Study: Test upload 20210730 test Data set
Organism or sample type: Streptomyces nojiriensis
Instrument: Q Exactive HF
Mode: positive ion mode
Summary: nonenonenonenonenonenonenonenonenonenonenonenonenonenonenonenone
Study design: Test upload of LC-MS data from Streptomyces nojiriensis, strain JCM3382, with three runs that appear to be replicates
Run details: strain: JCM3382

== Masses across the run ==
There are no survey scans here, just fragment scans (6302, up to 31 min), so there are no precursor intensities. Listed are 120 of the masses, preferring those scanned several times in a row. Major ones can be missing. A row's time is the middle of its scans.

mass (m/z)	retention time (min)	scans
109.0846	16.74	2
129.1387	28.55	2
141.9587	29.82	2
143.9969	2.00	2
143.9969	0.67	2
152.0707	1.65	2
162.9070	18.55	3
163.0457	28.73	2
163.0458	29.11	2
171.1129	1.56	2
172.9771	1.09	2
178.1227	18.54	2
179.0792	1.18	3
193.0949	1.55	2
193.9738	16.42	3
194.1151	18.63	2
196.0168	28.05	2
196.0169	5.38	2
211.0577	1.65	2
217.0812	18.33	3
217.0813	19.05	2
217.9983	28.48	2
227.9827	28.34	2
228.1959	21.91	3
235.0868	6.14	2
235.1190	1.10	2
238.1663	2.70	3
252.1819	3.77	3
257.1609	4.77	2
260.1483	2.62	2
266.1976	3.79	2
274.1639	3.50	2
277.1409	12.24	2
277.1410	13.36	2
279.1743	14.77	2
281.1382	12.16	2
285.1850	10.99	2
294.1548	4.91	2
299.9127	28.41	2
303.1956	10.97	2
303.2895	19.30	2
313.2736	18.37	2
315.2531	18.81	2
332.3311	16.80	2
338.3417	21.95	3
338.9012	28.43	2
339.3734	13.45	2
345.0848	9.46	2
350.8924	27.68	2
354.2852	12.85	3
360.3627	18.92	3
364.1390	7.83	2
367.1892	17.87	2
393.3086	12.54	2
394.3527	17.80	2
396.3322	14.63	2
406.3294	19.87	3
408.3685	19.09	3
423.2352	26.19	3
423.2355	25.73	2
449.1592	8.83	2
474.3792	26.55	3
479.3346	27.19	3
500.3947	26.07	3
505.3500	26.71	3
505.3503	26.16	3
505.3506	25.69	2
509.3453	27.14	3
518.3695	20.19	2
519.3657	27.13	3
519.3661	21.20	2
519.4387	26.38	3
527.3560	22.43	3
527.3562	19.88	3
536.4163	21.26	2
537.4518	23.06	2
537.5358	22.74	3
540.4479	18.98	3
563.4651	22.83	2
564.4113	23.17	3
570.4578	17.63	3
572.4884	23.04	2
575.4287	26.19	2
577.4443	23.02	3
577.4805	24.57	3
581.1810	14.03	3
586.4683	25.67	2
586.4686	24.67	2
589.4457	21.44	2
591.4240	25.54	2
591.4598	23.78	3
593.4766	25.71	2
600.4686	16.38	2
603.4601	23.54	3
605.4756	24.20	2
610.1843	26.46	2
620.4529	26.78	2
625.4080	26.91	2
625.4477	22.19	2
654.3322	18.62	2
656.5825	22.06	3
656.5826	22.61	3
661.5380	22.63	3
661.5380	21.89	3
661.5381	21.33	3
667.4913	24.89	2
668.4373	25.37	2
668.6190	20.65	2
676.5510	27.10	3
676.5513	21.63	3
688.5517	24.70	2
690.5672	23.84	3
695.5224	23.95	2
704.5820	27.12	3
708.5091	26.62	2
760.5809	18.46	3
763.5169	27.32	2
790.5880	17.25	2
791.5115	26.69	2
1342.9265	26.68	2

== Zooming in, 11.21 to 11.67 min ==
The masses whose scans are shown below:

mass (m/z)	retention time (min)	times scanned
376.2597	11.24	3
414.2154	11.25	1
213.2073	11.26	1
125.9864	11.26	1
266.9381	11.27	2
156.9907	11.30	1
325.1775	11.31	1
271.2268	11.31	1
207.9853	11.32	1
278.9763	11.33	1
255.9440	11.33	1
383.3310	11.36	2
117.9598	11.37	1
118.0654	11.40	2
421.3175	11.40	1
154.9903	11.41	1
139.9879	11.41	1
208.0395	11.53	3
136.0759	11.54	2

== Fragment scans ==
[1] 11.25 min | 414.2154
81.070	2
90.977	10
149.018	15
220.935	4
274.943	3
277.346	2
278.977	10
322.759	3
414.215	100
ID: Ion formula probably C21H33KN3O3+. This ion alone may not settle the call.

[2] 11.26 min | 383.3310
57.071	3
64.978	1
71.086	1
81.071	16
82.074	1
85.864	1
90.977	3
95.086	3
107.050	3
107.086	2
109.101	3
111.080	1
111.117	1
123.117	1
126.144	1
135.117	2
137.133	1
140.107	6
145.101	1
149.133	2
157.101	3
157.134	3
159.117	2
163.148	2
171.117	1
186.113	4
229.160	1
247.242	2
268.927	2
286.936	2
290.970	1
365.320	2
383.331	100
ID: Likely formula C27H42O ([M+H]+, ion C27H43O+). (p = 0.79). Class: Steroids and steroid derivatives.
Structure candidates, most likely first: CC(C)CCCC(C)C1CCC2C3C(C=O)=C4C=CCCC4(C)C3CCC12C as [M+H]+: 5%; alfacalcidol, C=C1C(=CC=C2CCCC3(C)C2CCC3C(C)CCCC(C)C)CC(O)CC1O as [M+H-H2O]+: 4%; 4beta,7alpha-dihydroxycholesterol, CC(C)CCCC(C)C1CCC2C3C(O)C=C4C(O)C(O)CCC4(C)C3CCC12C as [M+H-2H2O]+: 4%; none of these: 87%
Fragment ions: m/z 383.331 precursor; m/z 247.242 C18H31+; m/z 229.160 C16H21O+; m/z 171.117 C13H15+; m/z 163.148 C12H19+; m/z 159.117 C12H15+; m/z 157.101 C12H13+; m/z 149.133 C11H17+; m/z 145.101 C11H13+; m/z 137.133 C10H17+; m/z 135.117 C10H15+; m/z 123.117 C9H15+; m/z 111.117 C8H15+; m/z 111.080 C7H11O+; m/z 109.101 C8H13+; m/z 107.086 C8H11+; m/z 107.050 C7H7O+; m/z 95.086 C7H11+; m/z 81.071 C6H9+; m/z 71.086 C5H11+; m/z 57.071 C4H9+

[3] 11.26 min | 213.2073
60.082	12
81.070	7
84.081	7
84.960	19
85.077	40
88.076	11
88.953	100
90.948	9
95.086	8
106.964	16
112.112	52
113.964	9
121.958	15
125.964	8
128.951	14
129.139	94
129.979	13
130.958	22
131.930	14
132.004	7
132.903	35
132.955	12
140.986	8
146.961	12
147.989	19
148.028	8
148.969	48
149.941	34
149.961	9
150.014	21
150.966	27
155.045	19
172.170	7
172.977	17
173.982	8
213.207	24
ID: Ion formula probably C11H25N4+. This spectrum alone may not be enough to confirm it. Some main peaks are unassigned, so the spectrum may be mixed.

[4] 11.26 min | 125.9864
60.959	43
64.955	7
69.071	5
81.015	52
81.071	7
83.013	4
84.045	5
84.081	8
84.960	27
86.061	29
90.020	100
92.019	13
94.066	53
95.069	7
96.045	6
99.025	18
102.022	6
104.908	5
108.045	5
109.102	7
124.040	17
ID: Formula: undetermined. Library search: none.

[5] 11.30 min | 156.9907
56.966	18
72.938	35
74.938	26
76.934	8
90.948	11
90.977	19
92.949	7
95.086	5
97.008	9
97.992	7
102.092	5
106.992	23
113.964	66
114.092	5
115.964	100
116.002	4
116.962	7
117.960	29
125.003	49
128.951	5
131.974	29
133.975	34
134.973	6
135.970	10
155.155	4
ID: Reads as inorganic or metal-containing ion. (p = 0.80)

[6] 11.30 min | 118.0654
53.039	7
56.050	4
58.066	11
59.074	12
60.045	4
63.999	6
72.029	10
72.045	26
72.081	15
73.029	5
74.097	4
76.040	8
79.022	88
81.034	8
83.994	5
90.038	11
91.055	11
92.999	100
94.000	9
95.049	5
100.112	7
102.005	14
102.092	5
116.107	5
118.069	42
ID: Ion formula probably C8H8N+. This ion alone may not settle the call. Some main peaks are unassigned, so the spectrum may be mixed.

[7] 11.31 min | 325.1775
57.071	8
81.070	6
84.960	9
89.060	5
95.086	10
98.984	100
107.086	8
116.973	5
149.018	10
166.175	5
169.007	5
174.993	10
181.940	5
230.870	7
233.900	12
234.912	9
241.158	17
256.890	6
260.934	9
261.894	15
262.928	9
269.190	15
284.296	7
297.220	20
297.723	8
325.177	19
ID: Low-mass fragments fit 107.086 C8H11+, 95.086 C7H11+, 89.060 C4H9O2+, 81.070 C6H9+. Formula: undetermined. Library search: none.

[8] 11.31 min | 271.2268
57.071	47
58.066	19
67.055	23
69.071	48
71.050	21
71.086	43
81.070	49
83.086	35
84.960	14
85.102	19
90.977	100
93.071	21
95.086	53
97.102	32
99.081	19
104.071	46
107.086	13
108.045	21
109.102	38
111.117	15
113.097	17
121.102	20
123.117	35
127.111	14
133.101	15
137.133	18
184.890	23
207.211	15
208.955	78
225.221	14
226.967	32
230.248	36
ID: Ion formula probably C16H31O3+. (p = 0.65).
Fragment ions: m/z 225.221 C15H29O+; m/z 207.211 C15H27+; m/z 137.133 C10H17+; m/z 133.101 C10H13+; m/z 127.111 C8H15O+; m/z 123.117 C9H15+; m/z 121.102 C9H13+; m/z 113.097 C7H13O+; m/z 111.117 C8H15+; m/z 109.102 C8H13+; m/z 107.086 C8H11+; m/z 99.081 C6H11O+; m/z 97.102 C7H13+; m/z 95.086 C7H11+; m/z 93.071 C7H9+; m/z 85.102 C6H13+; m/z 83.086 C6H11+; m/z 81.070 C6H9+; m/z 71.086 C5H11+; m/z 71.050 C4H7O+; m/z 69.071 C5H9+; m/z 67.055 C5H7+; m/z 57.071 C4H9+

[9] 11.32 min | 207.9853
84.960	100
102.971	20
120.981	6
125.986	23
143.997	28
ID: Reads as inorganic or metal-containing ion. (p = 0.80)

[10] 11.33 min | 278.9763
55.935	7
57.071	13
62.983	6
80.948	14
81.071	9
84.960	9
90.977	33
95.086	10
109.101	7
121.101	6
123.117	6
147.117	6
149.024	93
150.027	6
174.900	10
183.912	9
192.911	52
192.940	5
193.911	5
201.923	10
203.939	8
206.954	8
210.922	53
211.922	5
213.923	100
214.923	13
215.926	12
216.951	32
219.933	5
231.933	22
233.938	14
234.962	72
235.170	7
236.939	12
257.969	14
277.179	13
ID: Reads as inorganic or metal-containing ion. (p = 0.80)

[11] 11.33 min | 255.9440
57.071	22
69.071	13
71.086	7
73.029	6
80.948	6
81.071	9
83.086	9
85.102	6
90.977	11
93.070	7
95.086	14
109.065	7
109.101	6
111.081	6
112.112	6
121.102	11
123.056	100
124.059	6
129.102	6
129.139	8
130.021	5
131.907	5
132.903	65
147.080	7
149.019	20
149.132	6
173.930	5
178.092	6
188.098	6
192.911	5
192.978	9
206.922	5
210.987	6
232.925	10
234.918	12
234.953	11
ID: Formula: undetermined. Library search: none.

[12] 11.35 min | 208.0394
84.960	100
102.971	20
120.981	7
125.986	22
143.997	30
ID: Reads as calcium adduct ion (CaC7H10N3O2+). (p = 0.80)

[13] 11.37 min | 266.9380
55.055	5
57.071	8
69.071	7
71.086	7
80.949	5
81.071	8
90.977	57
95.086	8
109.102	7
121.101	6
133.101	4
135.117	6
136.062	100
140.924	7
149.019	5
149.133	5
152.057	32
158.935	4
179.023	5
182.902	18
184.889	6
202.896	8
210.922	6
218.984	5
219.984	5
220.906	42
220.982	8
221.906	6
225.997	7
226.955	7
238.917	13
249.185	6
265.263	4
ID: Formula: undetermined. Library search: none.

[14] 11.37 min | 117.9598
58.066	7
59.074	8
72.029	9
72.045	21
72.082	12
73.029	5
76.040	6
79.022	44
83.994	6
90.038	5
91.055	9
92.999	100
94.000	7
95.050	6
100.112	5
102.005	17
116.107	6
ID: Formula: undetermined. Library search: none.

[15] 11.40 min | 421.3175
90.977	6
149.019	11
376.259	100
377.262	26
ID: Losses from the precursor: C2H7N to 376.259. Candidate ion formulas, none certain: C23H41N4O3+ 0.17. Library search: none.

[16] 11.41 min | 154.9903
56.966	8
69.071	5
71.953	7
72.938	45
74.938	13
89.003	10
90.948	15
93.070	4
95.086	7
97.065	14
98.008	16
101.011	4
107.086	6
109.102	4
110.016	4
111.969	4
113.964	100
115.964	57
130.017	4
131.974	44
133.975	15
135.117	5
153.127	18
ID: Reads as inorganic or metal-containing ion. (p = 0.80)

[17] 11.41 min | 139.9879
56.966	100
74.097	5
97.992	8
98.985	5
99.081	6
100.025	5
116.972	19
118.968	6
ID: Reads as inorganic or metal-containing ion. (p = 0.80)

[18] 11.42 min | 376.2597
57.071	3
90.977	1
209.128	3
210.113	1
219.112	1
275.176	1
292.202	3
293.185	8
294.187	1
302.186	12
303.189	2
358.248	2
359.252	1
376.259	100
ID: Tentatively CC(C)(C)C(=O)Nc1cc(NC(=O)C(C)(C)C)cc(NC(=O)C(C)(C)C)c1 or a related isomer (C21H33N3O3, [M+H]+). (p = 0.52). Class: Benzene and substituted derivatives.
Structure candidates for C21H33N3O3 [M+H]+, most likely first: CC(C)(C)C(=O)Nc1cc(NC(=O)C(C)(C)C)cc(NC(=O)C(C)(C)C)c1: 45%; none of these: 55%
Fragment ions: m/z 376.259 precursor; m/z 302.186 C17H24N3O2+; m/z 292.202 C16H26N3O2+; m/z 275.176 C16H23N2O2+; m/z 210.113 C11H16NO3+; m/z 209.128 C11H17N2O2+; m/z 57.071 C4H9+

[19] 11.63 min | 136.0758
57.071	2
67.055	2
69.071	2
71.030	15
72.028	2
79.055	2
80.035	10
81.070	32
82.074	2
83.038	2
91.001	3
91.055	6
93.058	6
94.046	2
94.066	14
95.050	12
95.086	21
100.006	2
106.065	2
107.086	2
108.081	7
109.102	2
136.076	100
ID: The ion is C8H10NO+. (p = 0.96).
Fragment ions: m/z 136.076 precursor; m/z 108.081 C7H10N+; m/z 106.065 C7H8N+; m/z 95.050 C6H7O+; m/z 94.066 C6H8N+; m/z 93.058 C6H7N+•; m/z 91.055 C7H7+; m/z 81.070 C6H9+; m/z 79.055 C6H7+; m/z 69.071 C5H9+; m/z 67.055 C5H7+

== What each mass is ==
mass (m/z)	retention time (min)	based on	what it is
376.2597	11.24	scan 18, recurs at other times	tentatively CC(C)(C)C(=O)Nc1cc(NC(=O)C(C)(C)C)cc(NC(=O)C(C)(C)C)c1 or an isomer, C21H33N3O3 [M+H]+, usually a lab contaminant (perhaps background, or a peak's tail)
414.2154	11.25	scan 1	tentatively C21H33KN3O3+
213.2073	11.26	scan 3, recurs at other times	tentatively C11H25N4+ (the spectrum may be mixed) (perhaps background, or a peak's tail)
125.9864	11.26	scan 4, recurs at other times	unknown (perhaps background, or a peak's tail)
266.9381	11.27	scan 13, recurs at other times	unknown (perhaps background, or a peak's tail)
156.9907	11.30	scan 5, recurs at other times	probably an inorganic or metal-containing ion (perhaps background, or a peak's tail)
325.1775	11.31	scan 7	unknown
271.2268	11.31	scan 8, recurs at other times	tentatively C16H31O3+ (perhaps background, or a peak's tail)
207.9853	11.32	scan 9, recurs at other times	probably an inorganic or metal-containing ion (perhaps background, or a peak's tail)
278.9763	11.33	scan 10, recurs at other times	probably an inorganic or metal-containing ion (perhaps background, or a peak's tail)
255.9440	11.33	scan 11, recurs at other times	unknown (perhaps background, or a peak's tail)
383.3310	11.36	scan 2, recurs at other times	probably C27H42O [M+H]+ (perhaps background, or a peak's tail)
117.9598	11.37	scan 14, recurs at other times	unknown (perhaps background, or a peak's tail)
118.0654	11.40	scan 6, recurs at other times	tentatively C8H8N+ (the spectrum may be mixed) (perhaps background, or a peak's tail)
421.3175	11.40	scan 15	unknown
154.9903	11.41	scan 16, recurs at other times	probably an inorganic or metal-containing ion (perhaps background, or a peak's tail)
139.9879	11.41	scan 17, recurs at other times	probably an inorganic or metal-containing ion (perhaps background, or a peak's tail)
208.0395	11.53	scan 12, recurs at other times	probably a calcium adduct ion (perhaps background, or a peak's tail)
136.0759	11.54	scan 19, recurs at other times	C8H10NO+ (perhaps background, or a peak's tail)